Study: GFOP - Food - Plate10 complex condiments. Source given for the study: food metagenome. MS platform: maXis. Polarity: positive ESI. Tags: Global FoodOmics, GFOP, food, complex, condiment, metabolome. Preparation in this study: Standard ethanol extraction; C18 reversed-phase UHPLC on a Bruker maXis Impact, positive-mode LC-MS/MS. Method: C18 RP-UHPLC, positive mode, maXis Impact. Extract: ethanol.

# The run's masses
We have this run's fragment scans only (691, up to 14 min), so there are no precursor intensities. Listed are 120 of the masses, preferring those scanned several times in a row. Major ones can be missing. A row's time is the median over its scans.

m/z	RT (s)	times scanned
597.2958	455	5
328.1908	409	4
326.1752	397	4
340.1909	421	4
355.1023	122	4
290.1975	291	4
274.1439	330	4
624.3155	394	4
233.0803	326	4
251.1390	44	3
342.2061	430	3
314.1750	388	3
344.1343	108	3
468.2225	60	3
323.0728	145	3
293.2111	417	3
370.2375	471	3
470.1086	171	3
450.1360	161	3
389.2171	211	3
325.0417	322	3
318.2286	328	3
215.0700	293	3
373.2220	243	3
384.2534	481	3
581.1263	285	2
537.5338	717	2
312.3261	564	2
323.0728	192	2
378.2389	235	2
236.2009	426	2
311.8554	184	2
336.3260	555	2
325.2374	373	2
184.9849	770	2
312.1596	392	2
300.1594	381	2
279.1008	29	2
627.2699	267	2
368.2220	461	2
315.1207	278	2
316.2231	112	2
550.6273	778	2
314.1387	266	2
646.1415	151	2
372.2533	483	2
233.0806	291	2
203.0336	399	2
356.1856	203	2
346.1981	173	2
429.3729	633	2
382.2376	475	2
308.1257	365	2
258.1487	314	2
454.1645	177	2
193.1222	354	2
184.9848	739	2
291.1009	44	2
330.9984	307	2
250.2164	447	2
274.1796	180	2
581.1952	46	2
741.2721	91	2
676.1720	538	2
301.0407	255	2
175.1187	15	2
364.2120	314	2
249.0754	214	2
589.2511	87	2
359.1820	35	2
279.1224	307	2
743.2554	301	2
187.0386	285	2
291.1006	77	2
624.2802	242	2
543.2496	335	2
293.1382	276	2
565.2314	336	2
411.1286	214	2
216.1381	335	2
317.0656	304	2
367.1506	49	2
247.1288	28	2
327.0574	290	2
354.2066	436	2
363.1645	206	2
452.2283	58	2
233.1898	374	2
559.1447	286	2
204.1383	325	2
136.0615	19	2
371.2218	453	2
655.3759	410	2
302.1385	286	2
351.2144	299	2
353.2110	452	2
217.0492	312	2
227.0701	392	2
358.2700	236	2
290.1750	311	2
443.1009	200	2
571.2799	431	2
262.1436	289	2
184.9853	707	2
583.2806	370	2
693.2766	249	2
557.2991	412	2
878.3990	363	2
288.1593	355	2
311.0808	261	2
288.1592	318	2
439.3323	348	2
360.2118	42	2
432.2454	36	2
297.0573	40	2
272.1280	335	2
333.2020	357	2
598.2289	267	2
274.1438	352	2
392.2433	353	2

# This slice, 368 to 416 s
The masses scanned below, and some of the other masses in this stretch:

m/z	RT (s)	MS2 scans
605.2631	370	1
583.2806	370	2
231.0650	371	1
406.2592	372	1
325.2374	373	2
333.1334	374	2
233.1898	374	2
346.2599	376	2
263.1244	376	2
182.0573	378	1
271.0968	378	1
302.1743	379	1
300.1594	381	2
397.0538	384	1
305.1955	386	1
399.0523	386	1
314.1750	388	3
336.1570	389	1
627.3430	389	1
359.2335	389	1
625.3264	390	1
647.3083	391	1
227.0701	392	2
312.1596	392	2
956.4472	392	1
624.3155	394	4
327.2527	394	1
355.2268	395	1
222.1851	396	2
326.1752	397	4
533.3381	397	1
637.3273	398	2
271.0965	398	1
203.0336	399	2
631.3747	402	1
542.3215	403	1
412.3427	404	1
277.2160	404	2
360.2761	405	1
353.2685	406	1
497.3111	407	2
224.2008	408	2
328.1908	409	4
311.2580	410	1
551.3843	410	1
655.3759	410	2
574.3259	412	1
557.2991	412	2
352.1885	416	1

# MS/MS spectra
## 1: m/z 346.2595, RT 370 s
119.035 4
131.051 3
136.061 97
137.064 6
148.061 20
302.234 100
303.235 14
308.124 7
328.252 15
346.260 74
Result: Tentative formulas, best first: C19H32N5O+, score 0.63. If right, neutral C19H31N5O, [M+H]+. If C19H32N5O+: peaks explained: 302.234 C17H28N5+, 148.061 C6H6N5+, 136.061 C5H6N5+, 119.035 C5H3N4+. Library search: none.

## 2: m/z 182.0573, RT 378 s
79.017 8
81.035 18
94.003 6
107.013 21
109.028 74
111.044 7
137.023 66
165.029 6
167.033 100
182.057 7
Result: Low-mass fragments fit 111.044 C6H7O2+, 109.028 C6H5O2+. Formula: undetermined. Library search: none.

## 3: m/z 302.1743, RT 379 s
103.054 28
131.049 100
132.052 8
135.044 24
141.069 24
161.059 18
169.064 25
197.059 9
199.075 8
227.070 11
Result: Tentative composition C18H24NO3+. Confidence 0.57.
Peak formulas, by exact mass: 103.054: C8H7+ loss of C10H17NO3; 131.049: C9H7O+ loss of C9H17NO2; 135.044: C8H7O2+ loss of C10H17NO; 141.069: C11H9+ loss of C7H15NO3; 161.059: C10H9O2+ loss of C8H15NO; 169.064: C12H9O+ loss of C6H15NO2; 199.075: C13H11O2+ loss of C5H13NO

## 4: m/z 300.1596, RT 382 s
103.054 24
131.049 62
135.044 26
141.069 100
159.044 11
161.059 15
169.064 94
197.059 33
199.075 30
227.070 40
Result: Composition C18H22NO3+; not identified further. Confidence 1.00. Likely class: Benzodioxoles.
Peak formulas, by exact mass: 103.054: C8H7+ loss of C10H15NO3; 131.049: C9H7O+ loss of C9H15NO2; 135.044: C8H7O2+ loss of C10H15NO; 141.069: C11H9+ loss of C7H13NO3; 159.044: C10H7O2+ loss of C8H15NO; 161.059: C10H9O2+ loss of C8H13NO; 169.064: C12H9O+ loss of C6H13NO2; 197.059: C13H9O2+ loss of C5H13NO; 199.075: C13H11O2+ loss of C5H11NO; 227.070: C14H11O3+ loss of C4H11N

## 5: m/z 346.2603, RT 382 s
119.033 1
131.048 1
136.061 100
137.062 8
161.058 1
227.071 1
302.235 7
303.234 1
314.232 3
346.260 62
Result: Low-mass fragments fit 136.061 C5H6N5+. Often a marker: 136.061 (protonated adenine); isomers are possible. Tentative formulas, best first: C19H32N5O+, score 0.45. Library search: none.

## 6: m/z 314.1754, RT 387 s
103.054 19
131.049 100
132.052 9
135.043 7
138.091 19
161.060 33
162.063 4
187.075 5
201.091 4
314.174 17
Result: Composition C19H24NO3+; not identified further. Confidence 1.00.
Peak formulas, by exact mass: 103.054: C8H7+; 131.049: C9H7O+ loss of C10H17NO2; 135.043: C8H7O2+ loss of C11H17NO; 138.091: C8H12NO+ loss of C11H12O2; 161.060: C10H9O2+ loss of C9H15NO; 187.075: C12H11O2+ loss of C7H13NO; 201.091: C13H13O2+ loss of C6H11NO; 314.174: C19H24NO3+ (precursor)

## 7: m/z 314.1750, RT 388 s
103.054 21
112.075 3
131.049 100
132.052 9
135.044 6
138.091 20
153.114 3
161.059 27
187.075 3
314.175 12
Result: Composition C19H24NO3+; not identified further. Confidence 1.00. Likely class: Benzodioxoles.
Peak formulas, by exact mass: 103.054: C8H7+; 131.049: C9H7O+ loss of C10H17NO2; 135.044: C8H7O2+ loss of C11H17NO; 138.091: C8H12NO+ loss of C11H12O2; 161.059: C10H9O2+ loss of C9H15NO; 314.175: C19H24NO3+ (precursor)

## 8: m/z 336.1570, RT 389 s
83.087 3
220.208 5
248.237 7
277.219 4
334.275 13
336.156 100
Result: Composition C19H23NNaO3+; not identified further. This ion alone may not settle the call.

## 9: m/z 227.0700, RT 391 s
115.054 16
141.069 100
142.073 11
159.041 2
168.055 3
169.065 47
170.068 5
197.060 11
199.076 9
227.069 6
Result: Composition C14H11O3+; not identified further. Confidence 0.99.
Peak formulas, by exact mass: 115.054: C9H7+ loss of C5H4O3; 141.069: C11H9+ loss of C3H2O3; 169.065: C12H9O+ loss of C2H2O2; 197.060: C13H9O2+ loss of CH2O; 199.076: C13H11O2+ loss of CO; 227.069: C14H11O3+ (precursor)

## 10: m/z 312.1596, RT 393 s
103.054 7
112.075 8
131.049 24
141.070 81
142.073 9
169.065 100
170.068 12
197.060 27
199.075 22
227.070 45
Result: Composition C19H22NO3+; not identified further. Confidence 1.00. Likely class: Benzodioxoles.
Peak formulas, by exact mass: 103.054: C8H7+; 112.075: C6H10NO+; 131.049: C9H7O+ loss of C10H15NO2; 141.070: C11H9+ loss of C8H13NO3; 169.065: C12H9O+ loss of C7H13NO2; 197.060: C13H9O2+ loss of C6H13NO; 199.075: C13H11O2+ loss of C6H11NO; 227.070: C14H11O3+ loss of C5H11N

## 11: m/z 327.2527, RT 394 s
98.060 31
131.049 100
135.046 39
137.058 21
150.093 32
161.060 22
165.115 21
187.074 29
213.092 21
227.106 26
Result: Low-mass fragments fit 98.060 C5H8NO+. Formula: undetermined. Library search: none.

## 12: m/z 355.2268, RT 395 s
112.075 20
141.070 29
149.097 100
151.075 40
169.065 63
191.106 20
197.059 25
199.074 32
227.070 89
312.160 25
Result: Tentative composition C23H31O3+. Confidence 0.80.
Peak formulas, by exact mass: 141.070: C11H9+; 149.097: C10H13O+; 151.075: C9H11O2+; 169.065: C12H9O+ loss of C11H22O2; 191.106: C12H15O2+ loss of C11H16O; 197.059: C13H9O2+ loss of C10H22O; 227.070: C14H11O3+ loss of C9H20

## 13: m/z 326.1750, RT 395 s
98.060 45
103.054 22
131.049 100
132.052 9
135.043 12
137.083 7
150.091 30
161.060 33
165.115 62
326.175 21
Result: [M+H]+ of C20H23NO3; best candidate, uncertain: O=C(C=CC=CCCC=Cc1ccc2c(c1)OCO2)N1CCCC1. Confidence 0.70.
Possible structures for C20H23NO3 [M+H]+ (probability): O=C(C=CC=CCCC=Cc1ccc2c(c1)OCO2)N1CCCC1, p=0.70; none of these, p=0.30
Peak formulas, by exact mass: 98.060: C5H8NO+; 103.054: C8H7+; 131.049: C9H7O+ loss of C11H17NO2; 135.043: C8H7O2+ loss of C12H17NO; 150.091: C9H12NO+ loss of C11H12O2; 161.060: C10H9O2+ loss of C10H15NO; 165.115: C10H15NO+•; 326.175: C20H24NO3+ (precursor)

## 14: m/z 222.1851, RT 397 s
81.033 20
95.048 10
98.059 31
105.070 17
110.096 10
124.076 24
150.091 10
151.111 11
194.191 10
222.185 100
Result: Probably FA 10:2 amide of pyrrolidine, C14H23NO, as [M+H]+. Confidence 0.80.
Peak formulas, by exact mass: 81.033: C5H5O+ loss of C9H19N; 95.048: C6H7O+ loss of C8H17N; 98.059: C5H8NO+ loss of C9H16; 105.070: C8H9+ loss of C6H15NO; 110.096: C7H12N+ loss of C7H12O; 124.076: C7H10NO+ loss of C7H14; 150.091: C9H12NO+ loss of C5H12; 151.111: C10H15O+ loss of C4H9N; 222.185: C14H24NO+ (precursor)

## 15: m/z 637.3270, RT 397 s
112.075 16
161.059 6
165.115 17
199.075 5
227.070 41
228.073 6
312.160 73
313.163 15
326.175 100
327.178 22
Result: Low-mass fragments fit 112.075 C6H10NO+. Tentative formulas, best first: C39H45N2O6+, score 0.20. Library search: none.

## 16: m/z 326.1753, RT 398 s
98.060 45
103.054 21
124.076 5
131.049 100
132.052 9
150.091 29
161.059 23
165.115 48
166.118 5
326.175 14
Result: Composition C20H24NO3+; not identified further. Confidence 1.00. Likely class: Benzodioxoles.
Peak formulas, by exact mass: 98.060: C5H8NO+; 103.054: C8H7+; 124.076: C7H10NO+; 131.049: C9H7O+ loss of C11H17NO2; 150.091: C9H12NO+ loss of C11H12O2; 161.059: C10H9O2+ loss of C10H15NO; 165.115: C10H15NO+•; 326.175: C20H24NO3+ (precursor)

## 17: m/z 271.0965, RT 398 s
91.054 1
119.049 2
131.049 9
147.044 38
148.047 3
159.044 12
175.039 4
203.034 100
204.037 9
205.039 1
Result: [M+H]+ of C16H14O4; best candidate, uncertain: Imperatorin, CC(C)=CCOc1c2occc2cc2ccc(=O)oc12. Confidence 0.61. Likely class: Coumarins and derivatives.
Possible structures for C16H14O4 [M+H]+ (probability): Imperatorin, CC(C)=CCOc1c2occc2cc2ccc(=O)oc12, p=0.61; isoimperatorin, CC(C)=CCOc1c2ccoc2cc2oc(=O)ccc12, p=0.09; 9-(2-methylbut-3-en-2-yloxy)furo[3,2-g]chromen-7-one, C=CC(C)(C)Oc1c2occc2cc2ccc(=O)oc12, p=0.09; none of these, p=0.21
Peak formulas, by exact mass: 131.049: C9H7O+ loss of C7H8O3; 147.044: C9H7O2+ loss of C7H8O2; 159.044: C10H7O2+ loss of C6H8O2; 175.039: C10H7O3+ loss of C6H8O; 203.034: C11H7O4+ loss of C5H8

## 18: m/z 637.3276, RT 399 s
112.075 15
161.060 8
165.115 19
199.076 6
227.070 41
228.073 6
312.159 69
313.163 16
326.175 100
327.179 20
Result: Low-mass fragments fit 112.075 C6H10NO+. Tentative formulas, best first: C29H54N2O9PS+, score 0.26. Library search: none.

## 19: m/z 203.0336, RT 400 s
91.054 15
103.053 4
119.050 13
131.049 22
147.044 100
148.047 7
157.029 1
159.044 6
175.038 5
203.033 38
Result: Composition C11H7O4+; not identified further. Confidence 1.00.
Peak formulas, by exact mass: 131.049: C9H7O+ loss of C2O3; 147.044: C9H7O2+ loss of C2O2; 159.044: C10H7O2+ loss of CO2; 175.038: C10H7O3+ loss of CO; 203.033: C11H7O4+ (precursor)

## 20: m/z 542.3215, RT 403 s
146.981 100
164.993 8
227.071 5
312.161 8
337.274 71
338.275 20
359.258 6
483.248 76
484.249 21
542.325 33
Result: C26H50NNaO7P+; most likely C26H50NO7P as [M+Na]+. No structure assigned. Confidence 0.99. Likely class: Glycerophospholipids.
Peak formulas, by exact mass: 146.981: C2H5NaO4P+; 227.071: C14H11O3+; 337.274: C21H37O3+; 359.258: C23H35O3+; 483.248: C23H41NaO7P+ loss of C3H9N

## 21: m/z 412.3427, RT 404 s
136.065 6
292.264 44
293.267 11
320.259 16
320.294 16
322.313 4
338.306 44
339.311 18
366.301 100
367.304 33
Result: Tentative composition C24H46NO4+.

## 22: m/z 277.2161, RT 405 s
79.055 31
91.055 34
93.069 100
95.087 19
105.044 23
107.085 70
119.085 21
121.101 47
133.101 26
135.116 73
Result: Composition C18H29O2+; not identified further. Confidence 1.00.
Peak formulas, by exact mass: 91.055: C7H7+ loss of C11H22O2; 93.069: C7H9+ loss of C11H20O2; 107.085: C8H11+ loss of C10H18O2; 119.085: C9H11+ loss of C9H18O2; 121.101: C9H13+ loss of C9H16O2; 133.101: C10H13+ loss of C8H16O2; 135.116: C10H15+ loss of C8H14O2

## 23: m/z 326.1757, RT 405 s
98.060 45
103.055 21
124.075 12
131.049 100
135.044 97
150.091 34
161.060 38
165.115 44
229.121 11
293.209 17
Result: [M+H]+ of C20H23NO3; best candidate, uncertain: O=C(C=CC=CCCC=Cc1ccc2c(c1)OCO2)N1CCCC1. Confidence 0.65.
Possible structures for C20H23NO3 [M+H]+ (probability): O=C(C=CC=CCCC=Cc1ccc2c(c1)OCO2)N1CCCC1, p=0.65; none of these, p=0.35
Peak formulas, by exact mass: 98.060: C5H8NO+; 103.055: C8H7+; 124.075: C7H10NO+; 131.049: C9H7O+ loss of C11H17NO2; 135.044: C8H7O2+ loss of C12H17NO; 150.091: C9H12NO+ loss of C11H12O2; 161.060: C10H9O2+ loss of C10H15NO; 165.115: C10H15NO+•; 229.121: C15H17O2+ loss of C5H7NO

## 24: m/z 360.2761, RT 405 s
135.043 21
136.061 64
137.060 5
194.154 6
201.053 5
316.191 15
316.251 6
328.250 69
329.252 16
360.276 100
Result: Precursor loses CH4O to 328.250. Low-mass fragments fit 137.060 C8H9O2+, 136.061 C5H6N5+. Often a marker: 136.061 (protonated adenine); isomers are possible. Formula: undetermined. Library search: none.

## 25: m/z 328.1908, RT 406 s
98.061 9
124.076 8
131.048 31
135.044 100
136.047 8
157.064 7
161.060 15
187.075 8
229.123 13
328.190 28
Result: Composition C20H26NO3+; not identified further. Confidence 1.00. Likely class: Benzodioxoles.
Peak formulas, by exact mass: 98.061: C5H8NO+; 124.076: C7H10NO+; 131.048: C9H7O+ loss of C11H19NO2; 135.044: C8H7O2+ loss of C12H19NO; 157.064: C11H9O+ loss of C9H17NO2; 187.075: C12H11O2+ loss of C8H15NO; 328.190: C20H26NO3+ (precursor)

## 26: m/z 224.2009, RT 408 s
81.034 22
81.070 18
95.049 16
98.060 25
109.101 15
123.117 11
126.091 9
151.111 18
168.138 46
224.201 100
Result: Lipid FA 10:2 amide of isobutylamine (C14H25NO, [M+H]+); chains and positions are not fixed. Confidence 0.91.
Peak formulas, by exact mass: 81.034: C5H5O+ loss of C9H21N; 81.070: C6H9+ loss of C8H17NO; 95.049: C6H7O+ loss of C8H19N; 98.060: C5H8NO+ loss of C9H18; 109.101: C8H13+ loss of C6H13NO; 123.117: C9H15+ loss of C5H11NO; 126.091: C7H12NO+ loss of C7H14; 151.111: C10H15O+ loss of C4H11N; 168.138: C10H18NO+ loss of C4H8; 224.201: C14H26NO+ (precursor)

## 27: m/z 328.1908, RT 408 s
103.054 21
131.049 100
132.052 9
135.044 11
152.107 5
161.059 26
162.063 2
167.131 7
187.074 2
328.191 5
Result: Composition C20H26NO3+; not identified further. Confidence 1.00. Likely class: Benzodioxoles.
Peak formulas, by exact mass: 103.054: C8H7+; 131.049: C9H7O+ loss of C11H19NO2; 135.044: C8H7O2+ loss of C12H19NO; 152.107: C9H14NO+ loss of C11H12O2; 161.059: C10H9O2+ loss of C10H17NO; 328.191: C20H26NO3+ (precursor)

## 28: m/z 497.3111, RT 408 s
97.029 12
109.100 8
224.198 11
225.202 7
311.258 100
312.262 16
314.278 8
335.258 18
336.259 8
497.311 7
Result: Tentative composition C27H45O8+. Confidence 0.80.
Peak formulas, by exact mass: 97.029: C5H5O2+; 109.100: C8H13+; 311.258: C19H35O3+ loss of C8H10O5; 335.258: C21H35O3+ loss of C6H10O5; 497.311: C27H45O8+ (precursor)

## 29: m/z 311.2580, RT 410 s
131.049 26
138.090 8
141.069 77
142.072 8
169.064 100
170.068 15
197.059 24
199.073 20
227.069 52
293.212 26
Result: Tentative composition C19H35O3+.

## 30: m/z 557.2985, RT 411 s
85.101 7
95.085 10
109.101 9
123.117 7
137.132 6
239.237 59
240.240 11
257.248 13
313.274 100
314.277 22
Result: Tentatively the lipid SQMG 16:0 (C25H48O11S, [M+H]+). Confidence 0.65.
Peak formulas, by exact mass: 85.101: C6H13+; 95.085: C7H11+; 109.101: C8H13+; 123.117: C9H15+; 137.132: C10H17+; 239.237: C16H31O+; 313.274: C19H37O3+

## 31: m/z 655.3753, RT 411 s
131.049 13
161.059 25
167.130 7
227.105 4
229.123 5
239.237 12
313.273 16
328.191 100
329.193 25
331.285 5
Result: Composition C40H51N2O6+; not identified further. Confidence 0.95. Likely class: Benzodioxoles.
Peak formulas, by exact mass: 131.049: C9H7O+; 161.059: C10H9O2+; 229.123: C15H17O2+; 239.237: C16H31O+; 313.273: C19H37O3+; 328.191: C20H26NO3+

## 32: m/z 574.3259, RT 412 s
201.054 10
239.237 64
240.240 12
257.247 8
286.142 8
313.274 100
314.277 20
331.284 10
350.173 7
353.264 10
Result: Appears at about the same time as scan 30, and together they fit one molecule, C25H48O11S, as [M+H]+ there and [M+NH4]+ here. Tentatively the lipid SQMG 16:0 (C25H48O11S, [M+NH4]+). Confidence 0.52.
Peak formulas, by exact mass: 201.054: C12H9O3+; 239.237: C16H31O+; 257.247: C16H33O2+; 286.142: C17H20NO3+; 313.274: C19H37O3+; 331.284: C19H39O4+

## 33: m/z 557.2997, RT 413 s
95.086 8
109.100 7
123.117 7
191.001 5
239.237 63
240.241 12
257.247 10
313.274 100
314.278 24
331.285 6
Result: Composition C25H49O11S+; not identified further.

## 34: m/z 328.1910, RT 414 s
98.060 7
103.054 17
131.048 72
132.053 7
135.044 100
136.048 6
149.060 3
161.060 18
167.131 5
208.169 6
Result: Composition C20H26NO3+; not identified further. Confidence 1.00. Likely class: Benzodioxoles.
Peak formulas, by exact mass: 98.060: C5H8NO+; 103.054: C8H7+; 131.048: C9H7O+ loss of C11H19NO2; 135.044: C8H7O2+ loss of C12H19NO; 161.060: C10H9O2+ loss of C10H17NO; 208.169: C13H22NO+ loss of C7H4O2

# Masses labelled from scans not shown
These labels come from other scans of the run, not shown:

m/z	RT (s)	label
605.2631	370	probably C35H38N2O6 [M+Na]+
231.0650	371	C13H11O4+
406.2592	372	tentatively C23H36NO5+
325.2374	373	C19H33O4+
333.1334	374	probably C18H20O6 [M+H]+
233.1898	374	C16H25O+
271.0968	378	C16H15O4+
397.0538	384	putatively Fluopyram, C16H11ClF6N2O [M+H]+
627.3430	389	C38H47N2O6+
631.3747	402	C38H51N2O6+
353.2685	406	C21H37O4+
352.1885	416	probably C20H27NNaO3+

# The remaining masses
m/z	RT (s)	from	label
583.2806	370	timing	probably [M+H]+ of the molecule that gives 605.2631 (C35H38N2O6)
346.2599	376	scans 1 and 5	not assigned
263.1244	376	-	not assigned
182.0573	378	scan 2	not assigned
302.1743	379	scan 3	tentatively C18H24NO3+
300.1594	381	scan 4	C18H22NO3+
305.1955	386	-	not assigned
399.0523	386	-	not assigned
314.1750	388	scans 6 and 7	C19H24NO3+
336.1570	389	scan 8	probably C19H23NNaO3+
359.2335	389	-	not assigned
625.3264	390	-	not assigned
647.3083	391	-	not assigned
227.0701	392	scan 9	C14H11O3+
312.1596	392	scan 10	C19H22NO3+
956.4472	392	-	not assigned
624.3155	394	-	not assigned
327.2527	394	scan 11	not assigned
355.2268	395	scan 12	tentatively C23H31O3+
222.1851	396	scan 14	likely FA 10:2 amide of pyrrolidine, C14H23NO [M+H]+
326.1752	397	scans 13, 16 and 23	tentatively O=C(C=CC=CCCC=Cc1ccc2c(c1)OCO2)N1CCCC1, C20H23NO3 [M+H]+
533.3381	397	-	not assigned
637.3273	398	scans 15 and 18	not assigned
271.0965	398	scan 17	tentatively Imperatorin, C16H14O4 [M+H]+
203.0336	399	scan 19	C11H7O4+
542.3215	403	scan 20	probably C26H50NO7P [M+Na]+
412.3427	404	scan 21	tentatively C24H46NO4+
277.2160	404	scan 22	C18H29O2+
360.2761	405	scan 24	not assigned
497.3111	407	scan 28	tentatively C27H45O8+
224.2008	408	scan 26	FA 10:2 amide of isobutylamine, C14H25NO [M+H]+
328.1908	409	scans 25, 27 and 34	C20H26NO3+
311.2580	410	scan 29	tentatively C19H35O3+
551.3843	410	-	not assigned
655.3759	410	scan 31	C40H51N2O6+
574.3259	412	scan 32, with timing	probably [M+NH4]+ of the molecule that gives 557.2991 (tentatively SQMG 16:0)
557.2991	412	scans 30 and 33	tentatively SQMG 16:0, C25H48O11S [M+H]+

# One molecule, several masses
- At 370 s, 2 masses probably come from one molecule, C35H38N2O6: 605.2631 [M+Na]+ and 583.2806 [M+H]+.
- At 412 s, 2 masses probably come from one molecule, tentatively SQMG 16:0 (C25H48O11S): 557.2991 [M+H]+ and 574.3259 [M+NH4]+.